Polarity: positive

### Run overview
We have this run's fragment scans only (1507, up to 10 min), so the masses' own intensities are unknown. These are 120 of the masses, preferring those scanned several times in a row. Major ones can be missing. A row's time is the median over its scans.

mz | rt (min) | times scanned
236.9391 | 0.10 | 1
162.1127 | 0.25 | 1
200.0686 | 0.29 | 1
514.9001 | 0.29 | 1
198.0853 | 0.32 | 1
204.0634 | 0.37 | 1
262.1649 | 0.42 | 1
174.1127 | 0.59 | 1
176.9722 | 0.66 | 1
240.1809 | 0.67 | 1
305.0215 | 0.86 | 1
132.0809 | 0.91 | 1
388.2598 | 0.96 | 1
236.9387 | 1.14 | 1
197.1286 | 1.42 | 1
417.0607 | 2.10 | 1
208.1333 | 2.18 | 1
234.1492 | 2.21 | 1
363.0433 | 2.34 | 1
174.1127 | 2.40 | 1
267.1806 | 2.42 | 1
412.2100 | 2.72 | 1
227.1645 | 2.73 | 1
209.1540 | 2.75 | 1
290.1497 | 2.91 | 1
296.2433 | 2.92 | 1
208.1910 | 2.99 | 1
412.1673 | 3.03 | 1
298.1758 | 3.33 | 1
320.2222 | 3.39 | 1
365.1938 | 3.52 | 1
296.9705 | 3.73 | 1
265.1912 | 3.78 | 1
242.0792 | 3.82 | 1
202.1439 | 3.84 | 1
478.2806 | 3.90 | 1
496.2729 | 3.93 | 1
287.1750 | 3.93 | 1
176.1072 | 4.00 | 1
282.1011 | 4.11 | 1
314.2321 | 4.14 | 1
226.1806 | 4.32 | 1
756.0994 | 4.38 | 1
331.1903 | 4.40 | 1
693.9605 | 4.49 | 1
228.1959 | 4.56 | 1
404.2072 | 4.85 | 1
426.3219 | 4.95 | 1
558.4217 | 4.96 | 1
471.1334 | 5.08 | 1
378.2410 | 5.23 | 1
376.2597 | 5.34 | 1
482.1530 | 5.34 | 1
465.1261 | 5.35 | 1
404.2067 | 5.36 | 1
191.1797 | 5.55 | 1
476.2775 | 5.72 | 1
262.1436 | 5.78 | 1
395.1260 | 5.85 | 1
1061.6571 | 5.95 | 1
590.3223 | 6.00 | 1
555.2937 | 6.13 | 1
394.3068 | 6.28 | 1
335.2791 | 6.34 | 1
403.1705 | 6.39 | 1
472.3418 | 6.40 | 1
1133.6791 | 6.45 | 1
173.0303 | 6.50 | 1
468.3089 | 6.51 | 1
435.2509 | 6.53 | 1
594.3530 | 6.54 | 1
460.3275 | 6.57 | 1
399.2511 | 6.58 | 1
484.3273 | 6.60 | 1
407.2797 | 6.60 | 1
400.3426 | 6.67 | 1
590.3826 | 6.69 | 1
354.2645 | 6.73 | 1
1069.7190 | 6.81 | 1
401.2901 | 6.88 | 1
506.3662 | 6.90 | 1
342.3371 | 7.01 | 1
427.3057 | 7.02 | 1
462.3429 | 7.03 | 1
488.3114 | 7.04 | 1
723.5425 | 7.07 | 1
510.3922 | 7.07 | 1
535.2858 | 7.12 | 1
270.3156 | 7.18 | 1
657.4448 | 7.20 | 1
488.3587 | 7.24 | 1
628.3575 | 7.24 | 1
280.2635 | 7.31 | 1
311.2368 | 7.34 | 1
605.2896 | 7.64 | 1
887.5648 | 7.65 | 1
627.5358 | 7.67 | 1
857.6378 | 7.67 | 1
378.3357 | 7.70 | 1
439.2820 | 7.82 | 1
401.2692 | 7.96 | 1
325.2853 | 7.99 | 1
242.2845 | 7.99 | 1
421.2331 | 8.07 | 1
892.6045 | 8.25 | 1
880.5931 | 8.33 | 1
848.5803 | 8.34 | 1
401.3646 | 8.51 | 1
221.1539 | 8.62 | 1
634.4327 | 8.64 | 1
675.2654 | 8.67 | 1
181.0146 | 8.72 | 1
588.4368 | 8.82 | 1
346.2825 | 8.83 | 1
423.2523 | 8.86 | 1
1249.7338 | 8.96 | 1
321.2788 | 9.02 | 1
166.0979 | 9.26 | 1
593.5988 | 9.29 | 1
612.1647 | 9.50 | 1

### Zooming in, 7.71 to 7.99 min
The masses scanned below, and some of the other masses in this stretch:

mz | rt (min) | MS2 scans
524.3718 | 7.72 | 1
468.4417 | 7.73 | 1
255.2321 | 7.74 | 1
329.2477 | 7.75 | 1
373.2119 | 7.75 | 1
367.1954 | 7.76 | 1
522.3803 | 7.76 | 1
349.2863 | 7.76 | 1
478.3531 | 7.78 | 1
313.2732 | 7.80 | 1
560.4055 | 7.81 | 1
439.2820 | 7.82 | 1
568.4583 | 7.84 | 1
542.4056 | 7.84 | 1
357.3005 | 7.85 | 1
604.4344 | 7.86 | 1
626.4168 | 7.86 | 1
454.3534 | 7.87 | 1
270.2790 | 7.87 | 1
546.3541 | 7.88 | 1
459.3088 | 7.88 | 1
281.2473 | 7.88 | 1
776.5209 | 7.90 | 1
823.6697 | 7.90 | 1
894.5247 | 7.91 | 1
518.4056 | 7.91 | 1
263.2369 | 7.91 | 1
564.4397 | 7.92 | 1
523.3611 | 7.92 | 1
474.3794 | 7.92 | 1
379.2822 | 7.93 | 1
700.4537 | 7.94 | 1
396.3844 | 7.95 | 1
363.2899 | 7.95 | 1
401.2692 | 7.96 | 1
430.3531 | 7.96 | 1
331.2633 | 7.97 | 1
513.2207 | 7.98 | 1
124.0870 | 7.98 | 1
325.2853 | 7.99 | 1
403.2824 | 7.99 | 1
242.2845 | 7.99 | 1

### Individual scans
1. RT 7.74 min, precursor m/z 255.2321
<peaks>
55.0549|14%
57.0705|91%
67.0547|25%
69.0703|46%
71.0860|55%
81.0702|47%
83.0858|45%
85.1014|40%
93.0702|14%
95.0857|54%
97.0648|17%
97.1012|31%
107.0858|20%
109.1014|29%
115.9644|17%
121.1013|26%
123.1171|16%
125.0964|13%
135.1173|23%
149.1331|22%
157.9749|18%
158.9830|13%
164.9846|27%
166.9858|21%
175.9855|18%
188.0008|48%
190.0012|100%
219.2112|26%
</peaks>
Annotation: The ion is C16H31O2+. A better scan would help confirm this. Confidence 0.98.
Annotated peaks: m/z 219.2112 C16H27+; m/z 135.1173 C10H15+; m/z 125.0964 C8H13O+; m/z 123.1171 C9H15+; m/z 121.1013 C9H13+; m/z 109.1014 C8H13+; m/z 107.0858 C8H11+; m/z 97.1012 C7H13+; m/z 97.0648 C6H9O+; m/z 95.0857 C7H11+; m/z 93.0702 C7H9+; m/z 85.1014 C6H13+; m/z 83.0858 C6H11+; m/z 81.0702 C6H9+; m/z 71.0860 C5H11+; m/z 69.0703 C5H9+; m/z 67.0547 C5H7+; m/z 57.0705 C4H9+; m/z 55.0549 C4H7+

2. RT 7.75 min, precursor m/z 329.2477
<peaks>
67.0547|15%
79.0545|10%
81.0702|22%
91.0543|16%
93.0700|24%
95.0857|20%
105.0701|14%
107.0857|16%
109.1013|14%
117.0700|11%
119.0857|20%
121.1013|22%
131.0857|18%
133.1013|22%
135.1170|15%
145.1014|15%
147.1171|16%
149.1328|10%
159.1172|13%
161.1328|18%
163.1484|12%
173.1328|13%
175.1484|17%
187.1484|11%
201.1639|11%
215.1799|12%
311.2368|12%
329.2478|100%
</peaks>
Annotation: The ion is C22H33O2+. Confidence 1.00. Class: Fatty Acyls.
Annotated peaks: m/z 329.2478 C22H33O2+ (precursor); m/z 311.2368 C22H31O+; m/z 215.1799 C16H23+; m/z 201.1639 C15H21+; m/z 187.1484 C14H19+; m/z 175.1484 C13H19+; m/z 173.1328 C13H17+; m/z 163.1484 C12H19+; m/z 161.1328 C12H17+; m/z 159.1172 C12H15+; m/z 149.1328 C11H17+; m/z 147.1171 C11H15+; m/z 145.1014 C11H13+; m/z 135.1170 C10H15+; m/z 133.1013 C10H13+; m/z 131.0857 C10H11+; m/z 121.1013 C9H13+; m/z 119.0857 C9H11+; m/z 117.0700 C9H9+; m/z 109.1013 C8H13+; m/z 107.0857 C8H11+; m/z 105.0701 C8H9+; m/z 95.0857 C7H11+; m/z 93.0700 C7H9+; m/z 91.0543 C7H7+; m/z 81.0702 C6H9+; m/z 79.0545 C6H7+; m/z 67.0547 C5H7+

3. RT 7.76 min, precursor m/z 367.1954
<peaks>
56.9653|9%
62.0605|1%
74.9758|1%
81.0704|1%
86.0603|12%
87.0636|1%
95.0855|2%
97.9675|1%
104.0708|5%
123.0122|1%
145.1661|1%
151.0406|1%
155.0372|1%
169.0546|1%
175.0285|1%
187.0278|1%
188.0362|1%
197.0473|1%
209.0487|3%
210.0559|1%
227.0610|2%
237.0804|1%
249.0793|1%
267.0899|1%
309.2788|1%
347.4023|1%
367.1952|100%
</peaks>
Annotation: Small ions: 104.0708 C4H10NO2+, 95.0855 C7H11+, 86.0603 C4H8NO+, 81.0704 C6H9+, 62.0605 C2H8NO+.

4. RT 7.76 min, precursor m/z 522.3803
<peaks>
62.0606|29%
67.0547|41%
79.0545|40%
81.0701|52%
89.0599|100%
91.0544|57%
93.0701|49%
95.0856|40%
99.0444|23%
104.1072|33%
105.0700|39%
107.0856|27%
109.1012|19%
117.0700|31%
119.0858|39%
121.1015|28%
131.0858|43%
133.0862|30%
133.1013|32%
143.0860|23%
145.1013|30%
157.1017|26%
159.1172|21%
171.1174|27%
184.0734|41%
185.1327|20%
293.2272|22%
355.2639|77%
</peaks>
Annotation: Ranked ion formulas (unconfirmed): C30H52NO6+, score 0.72. If C30H52NO6+: assigned product ions: 185.1327 C14H17+, 171.1174 C13H15+, 159.1172 C12H15+, 157.1017 C12H13+, 145.1013 C11H13+, 143.0860 C11H11+, 133.1013 C10H13+, 131.0858 C10H11+, 121.1015 C9H13+, 119.0858 C9H11+, 117.0700 C9H9+, 109.1012 C8H13+, 107.0856 C8H11+, 105.0700 C8H9+, 104.1072 C5H14NO+, 99.0444 C5H7O2+, 95.0856 C7H11+, 93.0701 C7H9+, 91.0544 C7H7+, 81.0701 C6H9+, 79.0545 C6H7+, 67.0547 C5H7+, 62.0606 C2H8NO+.

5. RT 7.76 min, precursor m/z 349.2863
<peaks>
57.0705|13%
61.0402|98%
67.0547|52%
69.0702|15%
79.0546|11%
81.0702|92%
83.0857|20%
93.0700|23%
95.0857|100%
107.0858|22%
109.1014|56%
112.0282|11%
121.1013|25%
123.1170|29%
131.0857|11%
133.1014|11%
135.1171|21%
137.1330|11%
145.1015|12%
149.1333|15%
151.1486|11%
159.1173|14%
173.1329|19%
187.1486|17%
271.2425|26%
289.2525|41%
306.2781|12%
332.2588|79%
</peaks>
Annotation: Likely formula C21H36N2O2 ([M+H]+, ion C21H37N2O2+). Confidence 0.90.
Annotated peaks: m/z 332.2588 C21H34NO2+; m/z 289.2525 C20H33O+; m/z 271.2425 C20H31+; m/z 187.1486 C14H19+; m/z 173.1329 C13H17+; m/z 159.1173 C12H15+; m/z 151.1486 C11H19+; m/z 149.1333 C11H17+; m/z 145.1015 C11H13+; m/z 137.1330 C10H17+; m/z 135.1171 C10H15+; m/z 133.1014 C10H13+; m/z 131.0857 C10H11+; m/z 123.1170 C9H15+; m/z 121.1013 C9H13+; m/z 109.1014 C8H13+; m/z 107.0858 C8H11+; m/z 95.0857 C7H11+; m/z 93.0700 C7H9+; m/z 83.0857 C6H11+; m/z 81.0702 C6H9+; m/z 79.0546 C6H7+; m/z 69.0702 C5H9+; m/z 67.0547 C5H7+; m/z 57.0705 C4H9+
Candidates for C21H36N2O2 [M+H]+, with the chance of each: 22% CCCCCC=CCC=CCC=CCCCCCCC(=O)NC(N)=O (in silico); 78% none of these

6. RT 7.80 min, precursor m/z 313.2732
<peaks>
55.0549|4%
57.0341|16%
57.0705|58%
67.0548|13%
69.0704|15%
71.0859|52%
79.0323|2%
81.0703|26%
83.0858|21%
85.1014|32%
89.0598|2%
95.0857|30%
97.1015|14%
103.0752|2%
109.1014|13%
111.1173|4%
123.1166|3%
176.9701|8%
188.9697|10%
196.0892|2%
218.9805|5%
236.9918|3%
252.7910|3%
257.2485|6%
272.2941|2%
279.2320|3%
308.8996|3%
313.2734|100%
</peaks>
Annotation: The ion is C19H37O3+. Confidence 1.00. Class: Glycerolipids.
Annotated peaks: m/z 313.2734 C19H37O3+ (precursor); m/z 279.2320 C18H31O2+; m/z 257.2485 C16H33O2+; m/z 123.1166 C9H15+; m/z 111.1173 C8H15+; m/z 109.1014 C8H13+; m/z 103.0752 C5H11O2+; m/z 97.1015 C7H13+; m/z 95.0857 C7H11+; m/z 85.1014 C6H13+; m/z 83.0858 C6H11+; m/z 81.0703 C6H9+; m/z 71.0859 C5H11+; m/z 69.0704 C5H9+; m/z 67.0548 C5H7+; m/z 57.0705 C4H9+; m/z 57.0341 C3H5O+; m/z 55.0549 C4H7+

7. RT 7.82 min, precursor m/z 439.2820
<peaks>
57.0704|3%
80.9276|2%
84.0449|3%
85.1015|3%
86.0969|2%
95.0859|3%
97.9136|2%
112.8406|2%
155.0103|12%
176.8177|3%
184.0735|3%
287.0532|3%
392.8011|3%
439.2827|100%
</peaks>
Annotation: Small ions: 95.0859 C7H11+, 86.0969 C5H12N+, 85.1015 C6H13+, 84.0449 C4H6NO+, 57.0704 C4H9+. Possible markers: 84.0449 (glutamate or glutamine fragment).

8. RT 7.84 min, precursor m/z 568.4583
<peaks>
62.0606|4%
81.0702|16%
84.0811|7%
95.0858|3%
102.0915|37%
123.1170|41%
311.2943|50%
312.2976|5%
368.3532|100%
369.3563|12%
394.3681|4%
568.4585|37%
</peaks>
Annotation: Likely formula C33H61NO6 ([M+H]+, ion C33H62NO6+). Confidence 0.97. Class: Fatty Acyls.
Annotated peaks: m/z 568.4585 C33H62NO6+ (precursor); m/z 394.3681 C25H48NO2+; m/z 368.3532 C23H46NO2+; m/z 311.2943 C20H39O2+; m/z 123.1170 C9H15+; m/z 102.0915 C5H12NO+; m/z 84.0811 C5H10N+; m/z 81.0702 C6H9+; m/z 62.0606 C2H8NO+
Candidates for C33H61NO6 [M+H]+, with the chance of each: 22% CCCCCCCCCCCCCCCCCC(=O)OCCN1C(C)(C)CC(OC(=O)CCC(=O)O)CC1(C)C (in silico); 78% none of these

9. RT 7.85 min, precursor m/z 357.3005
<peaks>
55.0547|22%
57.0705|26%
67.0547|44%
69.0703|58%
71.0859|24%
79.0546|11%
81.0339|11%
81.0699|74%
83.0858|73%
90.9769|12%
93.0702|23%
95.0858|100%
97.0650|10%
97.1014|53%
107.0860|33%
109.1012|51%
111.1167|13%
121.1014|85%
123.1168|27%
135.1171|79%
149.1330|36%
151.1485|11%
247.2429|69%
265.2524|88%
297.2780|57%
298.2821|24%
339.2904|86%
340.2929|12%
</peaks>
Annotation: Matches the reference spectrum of MG 18:1: C21H40O4, ion [M+H]+. Double-bond position and branching are not determined. (monoacylglycerol).
Annotated peaks: m/z 339.2904 C21H39O3+; m/z 265.2524 C18H33O+; m/z 247.2429 C18H31+; m/z 151.1485 C11H19+; m/z 149.1330 C11H17+; m/z 135.1171 C10H15+; m/z 123.1168 C9H15+; m/z 121.1014 C9H13+; m/z 111.1167 C8H15+; m/z 109.1012 C8H13+; m/z 107.0860 C8H11+; m/z 97.1014 C7H13+; m/z 97.0650 C6H9O+; m/z 95.0858 C7H11+; m/z 93.0702 C7H9+; m/z 83.0858 C6H11+; m/z 81.0699 C6H9+; m/z 79.0546 C6H7+; m/z 71.0859 C5H11+; m/z 69.0703 C5H9+; m/z 67.0547 C5H7+; m/z 57.0705 C4H9+; m/z 55.0547 C4H7+

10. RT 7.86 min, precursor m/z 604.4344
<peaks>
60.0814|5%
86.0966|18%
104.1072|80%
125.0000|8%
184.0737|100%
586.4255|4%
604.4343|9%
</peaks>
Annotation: LPC 24:2, C32H62NO7P, [M+H]+; lysophosphatidylcholine by its class-specific fragments. Double-bond position and branching are not determined.
Annotated peaks: m/z 604.4343 C32H63NO7P+ (precursor); m/z 184.0737 C5H15NO4P+; m/z 125.0000 C2H6O4P+; m/z 104.1072 C5H14NO+; m/z 86.0966 C5H12N+; m/z 60.0814 C3H10N+

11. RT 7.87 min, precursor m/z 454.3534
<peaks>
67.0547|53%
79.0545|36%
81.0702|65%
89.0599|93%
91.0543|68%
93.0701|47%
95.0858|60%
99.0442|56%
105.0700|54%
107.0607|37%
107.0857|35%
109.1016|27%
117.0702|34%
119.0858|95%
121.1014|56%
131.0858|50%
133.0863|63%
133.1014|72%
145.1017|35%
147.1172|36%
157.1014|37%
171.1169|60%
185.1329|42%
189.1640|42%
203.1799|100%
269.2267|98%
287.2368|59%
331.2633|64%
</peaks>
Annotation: Likely formula C26H44O5 ([M+NH4]+, ion C26H48NO5+). Confidence 0.97.
Annotated peaks: m/z 203.1799 C15H23+; m/z 189.1640 C14H21+; m/z 185.1329 C14H17+; m/z 171.1169 C13H15+; m/z 157.1014 C12H13+; m/z 147.1172 C11H15+; m/z 145.1017 C11H13+; m/z 133.1014 C10H13+; m/z 131.0858 C10H11+; m/z 121.1014 C9H13+; m/z 119.0858 C9H11+; m/z 117.0702 C9H9+; m/z 109.1016 C8H13+; m/z 107.0857 C8H11+; m/z 105.0700 C8H9+; m/z 99.0442 C5H7O2+; m/z 95.0858 C7H11+; m/z 93.0701 C7H9+; m/z 91.0543 C7H7+; m/z 81.0702 C6H9+; m/z 79.0545 C6H7+; m/z 67.0547 C5H7+
Candidates for C26H44O5 [M+NH4]+, with the chance of each: 16% CCCCCC=CCC=CCC=CCC=CCCCC(=O)OCCOCCOCCO (in silico); 84% none of these

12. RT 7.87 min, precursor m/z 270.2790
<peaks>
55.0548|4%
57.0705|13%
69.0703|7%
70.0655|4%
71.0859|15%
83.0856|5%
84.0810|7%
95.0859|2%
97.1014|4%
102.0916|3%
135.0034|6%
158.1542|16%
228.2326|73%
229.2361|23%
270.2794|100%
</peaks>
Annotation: Likely formula C17H35NO ([M+H]+, ion C17H36NO+). Confidence 0.98.
Annotated peaks: m/z 270.2794 C17H36NO+ (precursor); m/z 228.2326 C14H30NO+; m/z 158.1542 C9H20NO+; m/z 97.1014 C7H13+; m/z 84.0810 C5H10N+; m/z 83.0856 C6H11+; m/z 71.0859 C5H11+; m/z 70.0655 C4H8N+; m/z 69.0703 C5H9+; m/z 57.0705 C4H9+; m/z 55.0548 C4H7+

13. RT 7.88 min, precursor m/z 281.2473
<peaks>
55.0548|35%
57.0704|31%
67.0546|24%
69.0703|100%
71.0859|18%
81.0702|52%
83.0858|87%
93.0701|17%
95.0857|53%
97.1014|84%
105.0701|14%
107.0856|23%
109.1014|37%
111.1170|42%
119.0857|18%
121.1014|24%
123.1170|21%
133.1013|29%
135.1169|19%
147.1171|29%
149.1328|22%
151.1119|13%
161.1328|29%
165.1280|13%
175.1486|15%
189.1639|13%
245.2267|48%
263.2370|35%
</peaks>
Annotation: The ion is C18H33O2+. Confidence 1.00. Class: Fatty Acyls.
Annotated peaks: m/z 263.2370 C18H31O+; m/z 245.2267 C18H29+; m/z 165.1280 C11H17O+; m/z 151.1119 C10H15O+; m/z 149.1328 C11H17+; m/z 147.1171 C11H15+; m/z 135.1169 C10H15+; m/z 133.1013 C10H13+; m/z 123.1170 C9H15+; m/z 121.1014 C9H13+; m/z 119.0857 C9H11+; m/z 111.1170 C8H15+; m/z 109.1014 C8H13+; m/z 107.0856 C8H11+; m/z 105.0701 C8H9+; m/z 97.1014 C7H13+; m/z 95.0857 C7H11+; m/z 93.0701 C7H9+; m/z 83.0858 C6H11+; m/z 81.0702 C6H9+; m/z 71.0859 C5H11+; m/z 69.0703 C5H9+; m/z 67.0546 C5H7+; m/z 57.0704 C4H9+; m/z 55.0548 C4H7+

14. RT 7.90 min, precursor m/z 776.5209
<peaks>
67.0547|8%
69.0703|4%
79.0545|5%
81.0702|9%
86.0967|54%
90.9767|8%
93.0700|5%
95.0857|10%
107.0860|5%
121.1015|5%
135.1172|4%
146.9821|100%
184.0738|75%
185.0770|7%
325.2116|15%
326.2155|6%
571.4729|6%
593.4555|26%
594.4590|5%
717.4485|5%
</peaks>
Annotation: Likely formula C42H76NO8P ([M+Na]+, ion C42H76NNaO8P+). Confidence 0.97. Class: Glycerophospholipids.
Annotated peaks: m/z 717.4485 C39H67NaO8P+; m/z 146.9821 C2H5NaO4P+; m/z 135.1172 C10H15+; m/z 121.1015 C9H13+; m/z 107.0860 C8H11+; m/z 95.0857 C7H11+; m/z 93.0700 C7H9+; m/z 86.0967 C5H12N+; m/z 81.0702 C6H9+; m/z 79.0545 C6H7+; m/z 67.0547 C5H7+

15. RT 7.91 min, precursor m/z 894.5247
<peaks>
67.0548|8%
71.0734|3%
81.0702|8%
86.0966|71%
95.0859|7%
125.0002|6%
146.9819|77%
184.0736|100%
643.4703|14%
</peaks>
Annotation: Small ions: 95.0859 C7H11+, 86.0966 C5H12N+, 81.0702 C6H9+, 67.0548 C5H7+.

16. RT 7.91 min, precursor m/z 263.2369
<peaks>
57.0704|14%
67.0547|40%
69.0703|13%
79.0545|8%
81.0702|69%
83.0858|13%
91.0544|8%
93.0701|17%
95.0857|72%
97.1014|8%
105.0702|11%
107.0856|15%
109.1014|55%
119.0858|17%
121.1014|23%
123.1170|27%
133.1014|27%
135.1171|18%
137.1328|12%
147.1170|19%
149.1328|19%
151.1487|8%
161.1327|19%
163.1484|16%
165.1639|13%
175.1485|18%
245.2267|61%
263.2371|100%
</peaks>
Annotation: The ion is C18H31O+. Confidence 1.00. Class: Fatty Acyls.
Annotated peaks: m/z 263.2371 C18H31O+ (precursor); m/z 245.2267 C18H29+; m/z 175.1485 C13H19+; m/z 165.1639 C12H21+; m/z 163.1484 C12H19+; m/z 161.1327 C12H17+; m/z 151.1487 C11H19+; m/z 149.1328 C11H17+; m/z 147.1170 C11H15+; m/z 137.1328 C10H17+; m/z 135.1171 C10H15+; m/z 133.1014 C10H13+; m/z 123.1170 C9H15+; m/z 121.1014 C9H13+; m/z 119.0858 C9H11+; m/z 109.1014 C8H13+; m/z 107.0856 C8H11+; m/z 105.0702 C8H9+; m/z 97.1014 C7H13+; m/z 95.0857 C7H11+; m/z 93.0701 C7H9+; m/z 91.0544 C7H7+; m/z 83.0858 C6H11+; m/z 81.0702 C6H9+; m/z 79.0545 C6H7+; m/z 69.0703 C5H9+; m/z 67.0547 C5H7+; m/z 57.0704 C4H9+

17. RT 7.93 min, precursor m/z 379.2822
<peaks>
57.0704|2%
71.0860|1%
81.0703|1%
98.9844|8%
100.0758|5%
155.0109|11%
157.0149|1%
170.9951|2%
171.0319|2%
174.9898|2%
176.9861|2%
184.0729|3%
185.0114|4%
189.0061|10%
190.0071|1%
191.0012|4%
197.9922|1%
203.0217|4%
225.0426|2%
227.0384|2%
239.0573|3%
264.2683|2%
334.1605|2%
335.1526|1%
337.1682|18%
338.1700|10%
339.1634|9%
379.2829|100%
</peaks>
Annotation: Comes out with scan 9, and together they fit one molecule, C21H40O4, as [M+H]+ there and [M+Na]+ here. That would make the ion C21H40NaO4+.

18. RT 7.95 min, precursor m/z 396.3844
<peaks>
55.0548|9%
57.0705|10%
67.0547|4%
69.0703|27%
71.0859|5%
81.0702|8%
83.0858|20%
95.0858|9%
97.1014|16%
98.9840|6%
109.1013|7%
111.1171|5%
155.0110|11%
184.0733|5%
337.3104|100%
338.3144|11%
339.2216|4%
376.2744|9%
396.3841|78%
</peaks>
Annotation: Likely formula C25H50NO2 ([M]+, ion C25H50NO2+). Confidence 0.92.
Annotated peaks: m/z 396.3841 C25H50NO2+ (precursor); m/z 337.3104 C22H41O2+; m/z 111.1171 C8H15+; m/z 109.1013 C8H13+; m/z 97.1014 C7H13+; m/z 95.0858 C7H11+; m/z 83.0858 C6H11+; m/z 81.0702 C6H9+; m/z 71.0859 C5H11+; m/z 69.0703 C5H9+; m/z 67.0547 C5H7+; m/z 57.0705 C4H9+; m/z 55.0548 C4H7+

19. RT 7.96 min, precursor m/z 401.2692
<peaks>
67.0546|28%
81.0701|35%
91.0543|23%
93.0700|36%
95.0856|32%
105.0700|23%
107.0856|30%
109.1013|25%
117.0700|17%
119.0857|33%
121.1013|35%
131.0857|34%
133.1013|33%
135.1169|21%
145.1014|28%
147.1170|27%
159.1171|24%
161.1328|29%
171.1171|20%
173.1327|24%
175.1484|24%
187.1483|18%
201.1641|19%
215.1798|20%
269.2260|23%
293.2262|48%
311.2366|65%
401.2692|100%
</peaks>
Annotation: The ion is C25H37O4+. Confidence 0.99.
Annotated peaks: m/z 401.2692 C25H37O4+ (precursor); m/z 311.2366 C22H31O+; m/z 293.2262 C22H29+; m/z 269.2260 C20H29+; m/z 215.1798 C16H23+; m/z 201.1641 C15H21+; m/z 187.1483 C14H19+; m/z 175.1484 C13H19+; m/z 173.1327 C13H17+; m/z 171.1171 C13H15+; m/z 161.1328 C12H17+; m/z 159.1171 C12H15+; m/z 147.1170 C11H15+; m/z 145.1014 C11H13+; m/z 135.1169 C10H15+; m/z 133.1013 C10H13+; m/z 131.0857 C10H11+; m/z 121.1013 C9H13+; m/z 119.0857 C9H11+; m/z 117.0700 C9H9+; m/z 109.1013 C8H13+; m/z 107.0856 C8H11+; m/z 105.0700 C8H9+; m/z 95.0856 C7H11+; m/z 93.0700 C7H9+; m/z 91.0543 C7H7+; m/z 81.0701 C6H9+; m/z 67.0546 C5H7+

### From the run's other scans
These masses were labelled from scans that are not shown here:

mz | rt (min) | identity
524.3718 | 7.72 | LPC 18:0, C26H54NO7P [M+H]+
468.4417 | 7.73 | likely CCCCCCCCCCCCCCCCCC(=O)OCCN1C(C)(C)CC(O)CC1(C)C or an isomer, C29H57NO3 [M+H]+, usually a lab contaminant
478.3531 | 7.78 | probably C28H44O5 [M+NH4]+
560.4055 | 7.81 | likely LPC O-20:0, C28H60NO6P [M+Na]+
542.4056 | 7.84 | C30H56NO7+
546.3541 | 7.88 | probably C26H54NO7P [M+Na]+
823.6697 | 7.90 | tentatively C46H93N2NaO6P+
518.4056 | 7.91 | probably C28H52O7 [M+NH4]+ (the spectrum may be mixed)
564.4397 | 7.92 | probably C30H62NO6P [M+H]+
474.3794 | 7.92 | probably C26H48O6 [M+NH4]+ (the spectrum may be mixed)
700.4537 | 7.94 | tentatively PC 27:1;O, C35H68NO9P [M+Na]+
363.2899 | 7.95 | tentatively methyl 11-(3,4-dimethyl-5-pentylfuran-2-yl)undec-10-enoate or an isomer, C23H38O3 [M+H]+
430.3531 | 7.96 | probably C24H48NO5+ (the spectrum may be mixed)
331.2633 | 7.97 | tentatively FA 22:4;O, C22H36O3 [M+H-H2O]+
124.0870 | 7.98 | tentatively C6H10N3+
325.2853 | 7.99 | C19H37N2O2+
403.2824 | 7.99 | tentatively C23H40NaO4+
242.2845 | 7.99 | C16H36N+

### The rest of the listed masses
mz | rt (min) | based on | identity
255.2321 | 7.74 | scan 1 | probably C16H31O2+
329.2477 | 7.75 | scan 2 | C22H33O2+
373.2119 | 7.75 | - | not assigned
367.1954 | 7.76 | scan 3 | not assigned
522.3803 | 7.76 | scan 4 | not assigned
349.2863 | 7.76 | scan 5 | probably C21H36N2O2 [M+H]+
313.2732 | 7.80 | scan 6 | C19H37O3+
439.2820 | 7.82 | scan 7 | not assigned
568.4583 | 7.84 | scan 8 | probably C33H61NO6 [M+H]+
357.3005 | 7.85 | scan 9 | putatively MG 18:1, C21H40O4 [M+H]+
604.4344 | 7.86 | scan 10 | LPC 24:2, C32H62NO7P [M+H]+
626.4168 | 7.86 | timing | probably [M+Na]+ of the molecule that gives 604.4344 (LPC 24:2)
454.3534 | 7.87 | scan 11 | probably C26H44O5 [M+NH4]+
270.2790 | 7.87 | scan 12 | probably C17H35NO [M+H]+
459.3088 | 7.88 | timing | probably [M+Na]+ of the molecule that gives 454.3534 (C26H44O5)
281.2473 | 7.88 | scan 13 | C18H33O2+
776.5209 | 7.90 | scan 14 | probably C42H76NO8P [M+Na]+
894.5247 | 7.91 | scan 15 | not assigned
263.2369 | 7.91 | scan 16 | C18H31O+
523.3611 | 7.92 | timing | probably [M+Na]+ of the molecule that gives 518.4056 (C28H52O7)
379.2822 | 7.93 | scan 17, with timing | probably [M+Na]+ of the molecule that gives 357.3005 (putatively MG 18:1)
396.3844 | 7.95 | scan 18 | probably C25H50NO2 [M]+
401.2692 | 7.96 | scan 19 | C25H37O4+
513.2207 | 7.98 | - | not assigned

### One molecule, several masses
- At 7.85 min, 2 masses probably come from one molecule, putatively MG 18:1 (C21H40O4): 357.3005 [M+H]+ and 379.2822 [M+Na]+.
- At 7.86 min, 2 masses probably come from one molecule, LPC 24:2 (C32H62NO7P): 604.4344 [M+H]+ and 626.4168 [M+Na]+.
- At 7.87 min, 2 masses probably come from one molecule, C26H44O5: 454.3534 [M+NH4]+ and 459.3088 [M+Na]+.
- At 7.91 min, 2 masses probably come from one molecule, C28H52O7: 518.4056 [M+NH4]+ and 523.3611 [M+Na]+.